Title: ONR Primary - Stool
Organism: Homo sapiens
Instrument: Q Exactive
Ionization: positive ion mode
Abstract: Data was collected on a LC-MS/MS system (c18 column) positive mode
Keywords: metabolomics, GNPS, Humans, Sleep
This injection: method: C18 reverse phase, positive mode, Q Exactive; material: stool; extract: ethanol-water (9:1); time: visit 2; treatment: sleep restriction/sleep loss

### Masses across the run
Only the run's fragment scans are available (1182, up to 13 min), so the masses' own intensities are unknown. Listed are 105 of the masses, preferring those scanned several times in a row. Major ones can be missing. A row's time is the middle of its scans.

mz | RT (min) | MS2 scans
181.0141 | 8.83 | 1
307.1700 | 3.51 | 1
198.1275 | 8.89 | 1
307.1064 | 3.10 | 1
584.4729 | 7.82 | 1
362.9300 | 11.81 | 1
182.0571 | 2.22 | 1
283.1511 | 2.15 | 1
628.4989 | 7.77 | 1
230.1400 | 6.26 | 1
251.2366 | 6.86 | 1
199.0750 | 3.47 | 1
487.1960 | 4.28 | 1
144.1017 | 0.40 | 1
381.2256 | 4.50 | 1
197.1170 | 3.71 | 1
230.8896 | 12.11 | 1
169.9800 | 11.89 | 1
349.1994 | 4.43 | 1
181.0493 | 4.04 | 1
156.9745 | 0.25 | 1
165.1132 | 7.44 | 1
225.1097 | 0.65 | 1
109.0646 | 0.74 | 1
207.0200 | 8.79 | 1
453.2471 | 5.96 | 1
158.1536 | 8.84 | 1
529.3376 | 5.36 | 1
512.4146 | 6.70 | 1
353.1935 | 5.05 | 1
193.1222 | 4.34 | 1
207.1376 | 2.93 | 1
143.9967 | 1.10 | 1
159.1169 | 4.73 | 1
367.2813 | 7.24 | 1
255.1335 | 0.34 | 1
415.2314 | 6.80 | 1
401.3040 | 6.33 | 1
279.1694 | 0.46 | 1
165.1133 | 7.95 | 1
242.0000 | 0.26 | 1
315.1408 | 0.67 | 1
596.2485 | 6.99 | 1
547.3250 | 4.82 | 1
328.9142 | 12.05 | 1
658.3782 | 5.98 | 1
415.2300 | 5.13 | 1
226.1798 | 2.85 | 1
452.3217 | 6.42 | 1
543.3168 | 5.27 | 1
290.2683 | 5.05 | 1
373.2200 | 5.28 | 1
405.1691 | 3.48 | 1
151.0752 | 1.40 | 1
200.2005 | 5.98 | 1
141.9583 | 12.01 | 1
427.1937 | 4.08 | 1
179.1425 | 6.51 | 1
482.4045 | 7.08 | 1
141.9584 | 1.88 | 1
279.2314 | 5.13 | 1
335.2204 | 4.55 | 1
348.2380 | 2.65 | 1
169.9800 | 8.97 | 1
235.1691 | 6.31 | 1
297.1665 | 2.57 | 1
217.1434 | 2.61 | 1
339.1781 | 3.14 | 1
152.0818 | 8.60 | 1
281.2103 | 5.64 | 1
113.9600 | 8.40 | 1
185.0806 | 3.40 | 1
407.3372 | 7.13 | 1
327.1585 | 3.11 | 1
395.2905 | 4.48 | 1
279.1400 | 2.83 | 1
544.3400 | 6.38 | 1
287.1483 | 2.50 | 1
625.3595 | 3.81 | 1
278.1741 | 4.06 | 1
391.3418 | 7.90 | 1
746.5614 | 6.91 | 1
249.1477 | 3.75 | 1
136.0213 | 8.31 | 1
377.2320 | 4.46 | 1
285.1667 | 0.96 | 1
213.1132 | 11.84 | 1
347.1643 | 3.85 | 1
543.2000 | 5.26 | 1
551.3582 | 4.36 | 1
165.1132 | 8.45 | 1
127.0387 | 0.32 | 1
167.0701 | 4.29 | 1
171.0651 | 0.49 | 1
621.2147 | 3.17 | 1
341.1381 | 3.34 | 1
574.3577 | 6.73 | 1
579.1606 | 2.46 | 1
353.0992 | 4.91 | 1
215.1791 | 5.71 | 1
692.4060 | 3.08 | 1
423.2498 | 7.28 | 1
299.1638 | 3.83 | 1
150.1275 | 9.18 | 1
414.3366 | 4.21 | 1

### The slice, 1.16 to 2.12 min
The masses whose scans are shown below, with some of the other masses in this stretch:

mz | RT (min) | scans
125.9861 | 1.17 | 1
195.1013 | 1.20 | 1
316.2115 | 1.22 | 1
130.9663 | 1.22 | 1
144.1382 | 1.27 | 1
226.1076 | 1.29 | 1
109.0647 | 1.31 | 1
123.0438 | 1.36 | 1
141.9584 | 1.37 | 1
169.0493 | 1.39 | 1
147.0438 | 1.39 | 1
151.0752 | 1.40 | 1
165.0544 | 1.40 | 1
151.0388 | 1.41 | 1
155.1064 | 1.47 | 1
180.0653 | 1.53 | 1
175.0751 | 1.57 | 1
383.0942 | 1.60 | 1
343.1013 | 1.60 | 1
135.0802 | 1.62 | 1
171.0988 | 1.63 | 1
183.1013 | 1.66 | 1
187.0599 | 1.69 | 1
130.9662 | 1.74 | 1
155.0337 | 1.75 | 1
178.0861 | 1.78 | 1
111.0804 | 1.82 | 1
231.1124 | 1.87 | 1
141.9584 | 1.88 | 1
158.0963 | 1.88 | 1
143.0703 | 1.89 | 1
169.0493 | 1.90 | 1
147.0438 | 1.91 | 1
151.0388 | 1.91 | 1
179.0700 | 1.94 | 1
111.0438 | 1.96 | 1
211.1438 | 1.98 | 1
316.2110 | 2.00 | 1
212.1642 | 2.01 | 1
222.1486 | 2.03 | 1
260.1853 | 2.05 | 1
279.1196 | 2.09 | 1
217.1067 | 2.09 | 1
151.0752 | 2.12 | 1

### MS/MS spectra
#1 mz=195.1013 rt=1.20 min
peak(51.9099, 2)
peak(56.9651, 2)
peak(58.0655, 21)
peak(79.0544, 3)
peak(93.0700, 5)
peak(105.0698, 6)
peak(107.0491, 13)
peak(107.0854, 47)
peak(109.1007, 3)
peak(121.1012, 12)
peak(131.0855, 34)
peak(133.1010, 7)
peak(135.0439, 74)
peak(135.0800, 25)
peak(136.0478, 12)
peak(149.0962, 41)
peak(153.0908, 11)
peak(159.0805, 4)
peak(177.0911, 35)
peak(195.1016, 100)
C11H15O3+; most likely C11H14O3 as [M+H]+. No structure assigned.
Structure candidates for C11H14O3 [M+H]+, most likely first:
Galiellalactone, CC1C=C2C(=O)OC3CCC(C1)C23O, p=0.19
Dehydrololiolide, (R)-, CC1(C)CC(=O)CC2(C)OC(=O)C=C12, p=0.06
4a,5-dimethyl-4,5,6,7-tetrahydroisochromene-1,3-dione, CC1CCC=C2C(=O)OC(=O)CC21C, p=0.04
8-methyl-2-oxatricyclo[6.3.0.01,5]undecane-3,9-dione, CC12CCC3CC(=O)OC31CCC2=O, p=0.03
none of these, p=0.68
Assigned peaks:
195.1016 = C11H15O3+ (precursor)
177.0911 = C11H13O2+ (loss of H2O)
159.0805 = C11H11O+ (loss of 2 H2O)
153.0908 = C9H13O2+ (loss of C2H2O)
149.0962 = C10H13O+ (loss of CH2O2)
135.0800 = C9H11O+ (loss of C2H4O2)
135.0439 = C8H7O2+ (loss of C3H8O)
133.1010 = C10H13+ (loss of CH2O3)
131.0855 = C10H11+ (loss of CH2O2 + H2O)
121.1012 = C9H13+ (loss of C2H2O3)
109.1007 = C8H13+ (loss of C3H2O3)
107.0854 = C8H11+ (loss of C3H4O3)
107.0491 = C7H7O+ (loss of C4H8O2)
105.0698 = C8H9+ (loss of C3H6O3)
93.0700 = C7H9+ (loss of C4H6O3)

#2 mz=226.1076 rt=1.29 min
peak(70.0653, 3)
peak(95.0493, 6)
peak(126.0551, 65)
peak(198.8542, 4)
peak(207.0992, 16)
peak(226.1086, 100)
Low-mass fragments fit 126.0551 C6H8NO2+, 95.0493 C6H7O+. Candidate ion formulas, none certain: C11H16NO4+, score 0.22. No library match.

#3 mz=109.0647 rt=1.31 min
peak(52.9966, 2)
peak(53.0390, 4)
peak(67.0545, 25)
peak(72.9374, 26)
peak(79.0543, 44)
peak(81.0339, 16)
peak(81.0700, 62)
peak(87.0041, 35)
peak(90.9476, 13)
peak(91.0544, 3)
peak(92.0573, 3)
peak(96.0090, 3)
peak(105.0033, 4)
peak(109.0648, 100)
C7H9O+; most likely C7H8O as [M+H]+. No structure assigned.
Structure candidates for C7H8O [M+H]+, most likely first:
2-Allylfuran, C=CCc1ccco1, p=0.06
3-prop-2-enylfuran, C=CCc1ccoc1, p=0.04
none of these, p=0.90
Assigned peaks:
109.0648 = C7H9O+ (precursor)
91.0544 = C7H7+ (loss of H2O)
81.0700 = C6H9+ (loss of CO)
81.0339 = C5H5O+ (loss of C2H4)
79.0543 = C6H7+ (loss of CH2O)
67.0545 = C5H7+ (loss of C2H2O)
53.0390 = C4H5+ (loss of C3H4O)

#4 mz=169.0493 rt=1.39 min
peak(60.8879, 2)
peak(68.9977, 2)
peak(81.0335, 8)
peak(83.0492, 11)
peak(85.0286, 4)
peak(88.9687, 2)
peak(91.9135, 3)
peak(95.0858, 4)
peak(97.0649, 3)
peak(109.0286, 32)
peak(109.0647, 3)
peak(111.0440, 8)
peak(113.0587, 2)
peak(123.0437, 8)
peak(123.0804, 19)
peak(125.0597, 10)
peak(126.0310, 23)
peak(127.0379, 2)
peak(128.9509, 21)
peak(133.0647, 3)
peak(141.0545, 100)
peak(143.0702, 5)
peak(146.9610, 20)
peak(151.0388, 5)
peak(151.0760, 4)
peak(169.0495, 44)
C8H9O4+; most likely C8H8O4 as [M+H]+. No structure assigned.
Assigned peaks:
169.0495 = C8H9O4+ (precursor)
151.0388 = C8H7O3+ (loss of H2O)
141.0545 = C7H9O3+ (loss of CO)
126.0310 = C6H6O3+•
125.0597 = C7H9O2+ (loss of CO2)
123.0437 = C7H7O2+ (loss of CH2O2)
111.0440 = C6H7O2+ (loss of C2H2O2)
109.0286 = C6H5O2+ (loss of C2H4O2)
85.0286 = C4H5O2+ (loss of C4H4O2)
83.0492 = C5H7O+ (loss of C3H2O3)
81.0335 = C5H5O+ (loss of C3H4O3)

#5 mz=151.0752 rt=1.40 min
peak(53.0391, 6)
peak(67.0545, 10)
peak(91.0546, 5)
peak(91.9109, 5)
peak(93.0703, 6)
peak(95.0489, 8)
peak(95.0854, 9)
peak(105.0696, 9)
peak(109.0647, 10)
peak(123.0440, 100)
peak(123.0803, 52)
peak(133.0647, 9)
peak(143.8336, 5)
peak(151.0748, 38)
Ion formula C9H11O2+; adduct and structure open. This scan alone may not settle the call.
Assigned peaks:
151.0748 = C9H11O2+ (precursor)
133.0647 = C9H9O+ (loss of H2O)
123.0803 = C8H11O+ (loss of CO)
123.0440 = C7H7O2+ (loss of C2H4)
109.0647 = C7H9O+ (loss of C2H2O)
105.0696 = C8H9+ (loss of CH2O2)
95.0854 = C7H11+ (loss of C2O2)
95.0489 = C6H7O+ (loss of C3H4O)
93.0703 = C7H9+ (loss of C2H2O2)
91.0546 = C7H7+ (loss of C2H4O2)
67.0545 = C5H7+ (loss of C4H4O2)
53.0391 = C4H5+ (loss of C5H6O2)

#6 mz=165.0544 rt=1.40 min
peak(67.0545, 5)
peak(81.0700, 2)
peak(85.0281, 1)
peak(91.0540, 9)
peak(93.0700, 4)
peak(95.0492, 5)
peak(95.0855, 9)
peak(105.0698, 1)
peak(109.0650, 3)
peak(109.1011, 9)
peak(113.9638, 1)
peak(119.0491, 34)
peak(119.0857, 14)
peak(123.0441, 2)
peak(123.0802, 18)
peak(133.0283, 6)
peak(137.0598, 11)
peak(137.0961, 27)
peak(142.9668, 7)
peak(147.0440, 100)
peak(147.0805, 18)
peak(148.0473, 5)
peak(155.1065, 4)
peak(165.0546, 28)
Ion formula C9H9O3+; adduct and structure open. Likely class: Cinnamic acids and derivatives.
Assigned peaks:
165.0546 = C9H9O3+ (precursor)
147.0440 = C9H7O2+ (loss of H2O)
137.0598 = C8H9O2+ (loss of CO)
133.0283 = C8H5O2+ (loss of CH4O)
119.0491 = C8H7O+ (loss of CH2O2)
95.0492 = C6H7O+ (loss of C3H2O2)
93.0700 = C7H9+ (loss of C2O3)
91.0540 = C7H7+ (loss of C2H2O3)
67.0545 = C5H7+ (loss of C4H2O3)

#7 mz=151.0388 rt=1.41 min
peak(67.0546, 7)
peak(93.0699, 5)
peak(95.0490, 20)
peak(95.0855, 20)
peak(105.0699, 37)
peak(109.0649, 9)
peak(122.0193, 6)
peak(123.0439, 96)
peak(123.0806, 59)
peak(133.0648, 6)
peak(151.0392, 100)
Comes out with scan 4, and the two masses fit one molecule, C8H8O4, as [M+H]+ there and [M+H-H2O]+ here. So this ion is probably C8H7O3+.

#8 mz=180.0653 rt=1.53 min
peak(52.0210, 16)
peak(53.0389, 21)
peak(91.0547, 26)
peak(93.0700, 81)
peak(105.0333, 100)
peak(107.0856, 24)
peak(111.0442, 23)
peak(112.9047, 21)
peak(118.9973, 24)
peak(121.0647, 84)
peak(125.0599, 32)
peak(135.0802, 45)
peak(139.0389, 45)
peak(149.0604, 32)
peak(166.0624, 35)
Ion formula C9H10NO3+; adduct and structure open.
Assigned peaks:
139.0389 = C7H7O3+ (loss of C2H3N)
125.0599 = C7H9O2+ (loss of C2HNO)
121.0647 = C8H9O+ (loss of CHNO2)
111.0442 = C6H7O2+ (loss of C3H3NO)
105.0333 = C7H5O+ (loss of C2H5NO2)
93.0700 = C7H9+ (loss of C2HNO3)
91.0547 = C7H7+ (loss of C2H3NO3)
53.0389 = C4H5+ (loss of C5H5NO3)

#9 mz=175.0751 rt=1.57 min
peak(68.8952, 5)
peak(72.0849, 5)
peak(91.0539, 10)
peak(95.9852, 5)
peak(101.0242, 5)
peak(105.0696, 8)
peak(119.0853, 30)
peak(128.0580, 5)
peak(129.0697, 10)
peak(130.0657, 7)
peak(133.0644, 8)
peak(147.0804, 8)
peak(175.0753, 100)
Ion formula C11H11O2+; adduct and structure open.
Assigned peaks:
175.0753 = C11H11O2+ (precursor)
147.0804 = C10H11O+ (loss of CO)
133.0644 = C9H9O+ (loss of C2H2O)
129.0697 = C10H9+ (loss of CH2O2)
119.0853 = C9H11+ (loss of C2O2)
105.0696 = C8H9+ (loss of C3H2O2)
91.0539 = C7H7+ (loss of C4H4O2)

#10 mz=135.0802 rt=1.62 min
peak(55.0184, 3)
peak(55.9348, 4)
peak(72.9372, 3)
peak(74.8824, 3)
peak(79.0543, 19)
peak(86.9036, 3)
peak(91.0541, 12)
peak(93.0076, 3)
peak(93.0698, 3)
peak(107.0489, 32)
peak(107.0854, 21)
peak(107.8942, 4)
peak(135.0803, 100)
Ion formula C9H11O+; adduct and structure open.
Assigned peaks:
135.0803 = C9H11O+ (precursor)
107.0854 = C8H11+ (loss of CO)
107.0489 = C7H7O+ (loss of C2H4)
93.0698 = C7H9+ (loss of C2H2O)
91.0541 = C7H7+ (loss of C2H4O)
79.0543 = C6H7+ (loss of C3H4O)
55.0184 = C3H3O+ (loss of C6H8)

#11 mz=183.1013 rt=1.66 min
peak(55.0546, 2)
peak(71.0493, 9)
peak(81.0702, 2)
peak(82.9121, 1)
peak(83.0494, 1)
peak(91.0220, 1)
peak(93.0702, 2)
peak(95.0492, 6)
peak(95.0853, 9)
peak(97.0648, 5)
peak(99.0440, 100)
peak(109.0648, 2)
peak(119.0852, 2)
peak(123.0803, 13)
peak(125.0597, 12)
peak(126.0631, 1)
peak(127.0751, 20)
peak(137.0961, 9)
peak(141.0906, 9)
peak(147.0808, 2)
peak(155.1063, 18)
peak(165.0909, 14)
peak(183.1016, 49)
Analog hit: 4-Hydroxy-6-methyl-2-pyrone | Cc1cc(O)cc(=O)o1 | [M+H]+ | delta +56.0626 | +C4H8. Ion C10H15O3+, neutral C10H14O3. The link is tentative.
Assigned peaks:
183.1016 = C10H15O3+ (precursor)
165.0909 = C10H13O2+ (loss of H2O)
155.1063 = C9H15O2+ (loss of CO)
141.0906 = C8H13O2+ (loss of C2H2O)
137.0961 = C9H13O+ (loss of CH2O2)
125.0597 = C7H9O2+ (loss of C3H6O)
123.0803 = C8H11O+ (loss of C2H4O2)
99.0440 = C5H7O2+ (loss of C5H8O)
71.0493 = C4H7O+ (loss of C6H8O2)

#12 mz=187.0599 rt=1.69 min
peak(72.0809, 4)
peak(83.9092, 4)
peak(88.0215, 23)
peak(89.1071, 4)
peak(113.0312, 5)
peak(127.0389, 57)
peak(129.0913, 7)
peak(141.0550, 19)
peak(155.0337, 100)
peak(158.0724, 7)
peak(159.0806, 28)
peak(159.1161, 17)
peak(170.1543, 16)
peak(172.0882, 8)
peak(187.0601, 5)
C8H11O5+; most likely C8H10O5 as [M+H]+. No structure assigned.
Structure candidates for C8H10O5 [M+H]+, most likely first:
dimethyl (2Z,4E)-2-hydroxyhexa-2,4-dienedioate, COC(=O)C=CC=C(O)C(=O)OC, p=0.05
4R-Talactone B, COC(=O)CC1=C(O)C(=O)OC1C, p=0.05
none of these, p=0.90
Assigned peaks:
187.0601 = C8H11O5+ (precursor)
155.0337 = C7H7O4+ (loss of CH4O)
141.0550 = C7H9O3+ (loss of CH2O2)
127.0389 = C6H7O3+ (loss of C2H4O2)

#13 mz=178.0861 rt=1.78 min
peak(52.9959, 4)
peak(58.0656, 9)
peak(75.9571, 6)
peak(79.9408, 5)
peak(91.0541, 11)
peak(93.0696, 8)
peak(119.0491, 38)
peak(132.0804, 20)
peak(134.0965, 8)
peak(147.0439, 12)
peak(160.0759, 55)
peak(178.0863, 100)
Ion formula C10H12NO2+; adduct and structure open.
Assigned peaks:
178.0863 = C10H12NO2+ (precursor)
160.0759 = C10H10NO+ (loss of H2O)
147.0439 = C9H7O2+ (loss of CH5N)
134.0965 = C9H12N+ (loss of CO2)
132.0804 = C9H10N+ (loss of CH2O2)
119.0491 = C8H7O+ (loss of C2H5NO)
93.0696 = C7H9+ (loss of C3H3NO2)
91.0541 = C7H7+ (loss of C3H5NO2)
58.0656 = C3H8N+ (loss of C7H4O2)

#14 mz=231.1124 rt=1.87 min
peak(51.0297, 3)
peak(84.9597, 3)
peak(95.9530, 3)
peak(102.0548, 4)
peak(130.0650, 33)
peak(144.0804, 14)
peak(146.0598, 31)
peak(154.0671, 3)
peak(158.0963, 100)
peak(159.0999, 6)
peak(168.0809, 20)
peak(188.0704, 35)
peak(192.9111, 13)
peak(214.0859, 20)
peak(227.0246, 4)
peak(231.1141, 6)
[M+H]+, C13H14N2O2, CC1NC(C(=O)O)Cc2c1[nH]c1ccccc21, Tetrahydroharman-3-carboxylic acid [level 2] Isomers are not excluded. Compound class: Alkaloids and derivatives > Harmala alkaloids.
Assigned peaks:
231.1141 = C13H15N2O2+ (precursor)
214.0859 = C13H12NO2+ (loss of NH3)
188.0704 = C11H10NO2+ (loss of C2H5N)
168.0809 = C12H10N+ (loss of CH5NO2)
158.0963 = C11H12N+ (loss of C2H3NO2)
146.0598 = C9H8NO+ (loss of C4H7NO)
144.0804 = C10H10N+ (loss of C3H5NO2)
130.0650 = C9H8N+ indolylmethyl (quinolinium)
102.0548 = C4H8NO2+ (loss of C9H7N)

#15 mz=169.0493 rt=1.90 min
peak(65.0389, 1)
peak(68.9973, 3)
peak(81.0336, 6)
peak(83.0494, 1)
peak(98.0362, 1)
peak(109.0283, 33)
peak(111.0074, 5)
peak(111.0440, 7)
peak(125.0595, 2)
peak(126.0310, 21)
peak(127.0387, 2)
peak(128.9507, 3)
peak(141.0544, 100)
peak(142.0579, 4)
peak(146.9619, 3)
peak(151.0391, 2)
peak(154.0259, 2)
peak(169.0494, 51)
Ion formula C8H9O4+; adduct and structure open.
Assigned peaks:
169.0494 = C8H9O4+ (precursor)
141.0544 = C7H9O3+ (loss of CO)
126.0310 = C6H6O3+•
111.0440 = C6H7O2+ (loss of C2H2O2)
111.0074 = C5H3O3+ (loss of C3H6O)
109.0283 = C6H5O2+ (loss of C2H4O2)
81.0336 = C5H5O+ (loss of C3H4O3)

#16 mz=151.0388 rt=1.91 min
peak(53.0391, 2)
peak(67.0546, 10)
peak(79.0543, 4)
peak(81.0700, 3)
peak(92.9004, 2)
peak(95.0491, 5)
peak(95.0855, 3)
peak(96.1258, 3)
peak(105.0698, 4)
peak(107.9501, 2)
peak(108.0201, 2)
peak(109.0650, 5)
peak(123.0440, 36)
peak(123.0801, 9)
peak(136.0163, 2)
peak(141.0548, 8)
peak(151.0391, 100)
Ion formula C8H7O3+; adduct and structure open.
Structure candidates, most likely first:
2,6-bis(hydroxymethyl)cyclohexa-2,5-diene-1,4-dione, O=C1C=C(CO)C(=O)C(CO)=C1 as [M+H-H2O]+, p=0.07
4-methyl-3,6-dioxocyclohexa-1,4-diene-1-carbaldehyde, CC1=CC(=O)C(C=O)=CC1=O as [M+H]+, p=0.04
3,5-dihydroxy-4,6-dimethylcyclohexa-3,5-diene-1,2-dione, CC1=C(O)C(=O)C(=O)C(C)=C1O as [M+H-H2O]+, p=0.03
none of these, p=0.86
Assigned peaks:
151.0391 = C8H7O3+ (precursor)
123.0440 = C7H7O2+ (loss of CO)
95.0491 = C6H7O+ (loss of C2O2)
79.0543 = C6H7+ (loss of C2O3)
67.0546 = C5H7+ (loss of C3O3)
53.0391 = C4H5+ (loss of C4H2O3)

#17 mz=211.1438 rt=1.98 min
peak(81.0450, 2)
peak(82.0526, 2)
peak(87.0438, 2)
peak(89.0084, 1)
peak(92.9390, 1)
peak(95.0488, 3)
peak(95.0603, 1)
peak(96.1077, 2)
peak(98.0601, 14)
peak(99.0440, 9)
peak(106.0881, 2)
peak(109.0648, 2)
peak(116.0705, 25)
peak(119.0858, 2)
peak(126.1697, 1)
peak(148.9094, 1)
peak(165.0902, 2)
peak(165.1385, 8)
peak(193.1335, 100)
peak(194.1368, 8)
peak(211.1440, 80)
C11H19N2O2+; most likely C11H18N2O2 as [M+H]+. No structure assigned.
Structure candidates for C11H18N2O2 [M+H]+, most likely first:
8-(1H-imidazol-5-yl)octanoic acid, O=C(O)CCCCCCCc1cnc[nH]1, p=0.49
none of these, p=0.51
Assigned peaks:
211.1440 = C11H19N2O2+ (precursor)
193.1335 = C11H17N2O+ (loss of H2O)
165.1385 = C10H17N2+ (loss of CH2O2)
116.0705 = C5H10NO2+ (loss of C6H9N)
99.0440 = C5H7O2+ (loss of C6H12N2)
98.0601 = C5H8NO+ (loss of C6H11NO)

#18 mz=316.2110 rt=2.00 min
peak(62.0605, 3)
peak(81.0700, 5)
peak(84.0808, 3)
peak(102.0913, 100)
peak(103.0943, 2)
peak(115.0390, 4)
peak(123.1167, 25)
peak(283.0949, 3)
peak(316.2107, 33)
C16H30NO5+; most likely C16H29NO5 as [M+H]+. No structure assigned. Likely class: Fatty Acyls.
Structure candidates for C16H29NO5 [M+H]+, most likely first:
COC(=O)CCC(=O)OCCN1C(C)(C)CC(O)CC1(C)C, p=0.11
CC1(C)CC(OC(=O)CCCC(=O)O)CC(C)(C)N1CCO (in silico), p=0.03
COC(=O)CCC(=O)OC1CC(C)(C)N(CCO)C(C)(C)C1 (in silico), p=0.03
none of these, p=0.83
Assigned peaks:
316.2107 = C16H30NO5+ (precursor)
123.1167 = C9H15+ (loss of C7H15NO5)
115.0390 = C5H7O3+
102.0913 = C5H12NO+
81.0700 = C6H9+

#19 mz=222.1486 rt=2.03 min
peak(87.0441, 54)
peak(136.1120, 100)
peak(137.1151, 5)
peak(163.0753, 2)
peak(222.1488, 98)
Ion formula C13H20NO2+; adduct and structure open.
Assigned peaks:
222.1488 = C13H20NO2+ (precursor)
136.1120 = C9H14N+ (loss of C4H6O2)
87.0441 = C4H7O2+ (loss of C9H13N)

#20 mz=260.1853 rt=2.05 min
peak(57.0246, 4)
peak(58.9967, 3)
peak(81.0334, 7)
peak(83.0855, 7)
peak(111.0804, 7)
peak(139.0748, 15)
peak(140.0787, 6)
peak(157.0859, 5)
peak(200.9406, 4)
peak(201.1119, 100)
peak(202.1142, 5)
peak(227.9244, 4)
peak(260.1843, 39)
C13H26NO4+; most likely C13H26NO4 as [M]+. No structure assigned.
Structure candidates for C13H26NO4 [M]+, most likely first:
2-(7-carboxyheptanoyloxy)ethyl-trimethylazanium, C[N+](C)(C)CCOC(=O)CCCCCCC(=O)O (in silico), p=0.17
none of these, p=0.83
Assigned peaks:
260.1843 = C13H26NO4+ (precursor)
201.1119 = C10H17O4+ (loss of C3H9N)
157.0859 = C8H13O3+ (loss of C5H13NO)
139.0748 = C8H11O2+
111.0804 = C7H11O+ (loss of C6H15NO3)
83.0855 = C6H11+ (loss of C7H15NO4)
81.0334 = C5H5O+

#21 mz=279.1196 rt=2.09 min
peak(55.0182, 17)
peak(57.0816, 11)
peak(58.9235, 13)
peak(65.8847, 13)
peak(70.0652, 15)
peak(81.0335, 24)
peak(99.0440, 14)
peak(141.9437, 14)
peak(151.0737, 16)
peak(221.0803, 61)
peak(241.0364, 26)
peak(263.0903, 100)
Low-mass fragments fit 99.0440 C5H7O2+, 81.0335 C5H5O+, 70.0652 C4H8N+, 55.0182 C3H3O+. No formula scored well. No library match.

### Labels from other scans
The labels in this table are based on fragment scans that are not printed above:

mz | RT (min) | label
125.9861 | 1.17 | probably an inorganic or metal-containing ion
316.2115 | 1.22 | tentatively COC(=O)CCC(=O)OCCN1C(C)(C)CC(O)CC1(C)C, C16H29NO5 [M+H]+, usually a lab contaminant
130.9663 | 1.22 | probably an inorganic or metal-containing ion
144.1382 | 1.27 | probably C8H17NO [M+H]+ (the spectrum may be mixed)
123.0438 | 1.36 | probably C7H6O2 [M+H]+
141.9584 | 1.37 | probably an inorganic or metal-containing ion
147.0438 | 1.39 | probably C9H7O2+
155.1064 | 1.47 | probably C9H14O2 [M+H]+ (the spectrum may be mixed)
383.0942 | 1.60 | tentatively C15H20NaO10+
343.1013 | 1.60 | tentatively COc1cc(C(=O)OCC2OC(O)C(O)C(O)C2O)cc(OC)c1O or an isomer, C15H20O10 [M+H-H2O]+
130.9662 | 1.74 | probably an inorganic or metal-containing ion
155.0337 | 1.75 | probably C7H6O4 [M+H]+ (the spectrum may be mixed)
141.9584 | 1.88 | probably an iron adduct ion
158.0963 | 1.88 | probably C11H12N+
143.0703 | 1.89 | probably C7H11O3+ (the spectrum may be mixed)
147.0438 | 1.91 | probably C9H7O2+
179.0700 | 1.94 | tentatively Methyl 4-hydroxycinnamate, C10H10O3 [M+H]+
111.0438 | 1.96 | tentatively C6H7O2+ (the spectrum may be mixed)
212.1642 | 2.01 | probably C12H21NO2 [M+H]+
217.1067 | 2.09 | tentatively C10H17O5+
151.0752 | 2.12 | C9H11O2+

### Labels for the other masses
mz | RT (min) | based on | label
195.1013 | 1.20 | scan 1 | probably C11H14O3 [M+H]+
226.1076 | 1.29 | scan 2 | unassigned
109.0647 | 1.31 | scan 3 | probably C7H8O [M+H]+
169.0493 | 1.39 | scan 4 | probably C8H8O4 [M+H]+
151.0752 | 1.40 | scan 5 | probably C9H11O2+
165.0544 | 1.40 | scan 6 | C9H9O3+
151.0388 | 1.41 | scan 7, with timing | probably [M+H-H2O]+ of the molecule that gives 169.0493 (C8H8O4)
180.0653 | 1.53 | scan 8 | C9H10NO3+
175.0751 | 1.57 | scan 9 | C11H11O2+
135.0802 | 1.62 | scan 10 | C9H11O+
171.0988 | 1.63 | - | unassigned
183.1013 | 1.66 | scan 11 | probably C10H14O3 [M+H]+
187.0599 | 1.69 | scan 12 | probably C8H10O5 [M+H]+
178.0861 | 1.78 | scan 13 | C10H12NO2+
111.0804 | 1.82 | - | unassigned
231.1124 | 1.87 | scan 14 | putatively Tetrahydroharman-3-carboxylic acid, C13H14N2O2 [M+H]+
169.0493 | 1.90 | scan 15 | C8H9O4+
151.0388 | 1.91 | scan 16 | C8H7O3+
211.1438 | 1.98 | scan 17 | probably C11H18N2O2 [M+H]+
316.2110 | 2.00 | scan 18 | probably C16H29NO5 [M+H]+
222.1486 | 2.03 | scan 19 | C13H20NO2+
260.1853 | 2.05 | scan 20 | probably C13H26NO4 [M]+
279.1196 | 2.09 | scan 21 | unassigned

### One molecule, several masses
- At 1.39 min, 2 masses probably come from one molecule, C8H8O4: 169.0493 [M+H]+ and 151.0388 [M+H-H2O]+.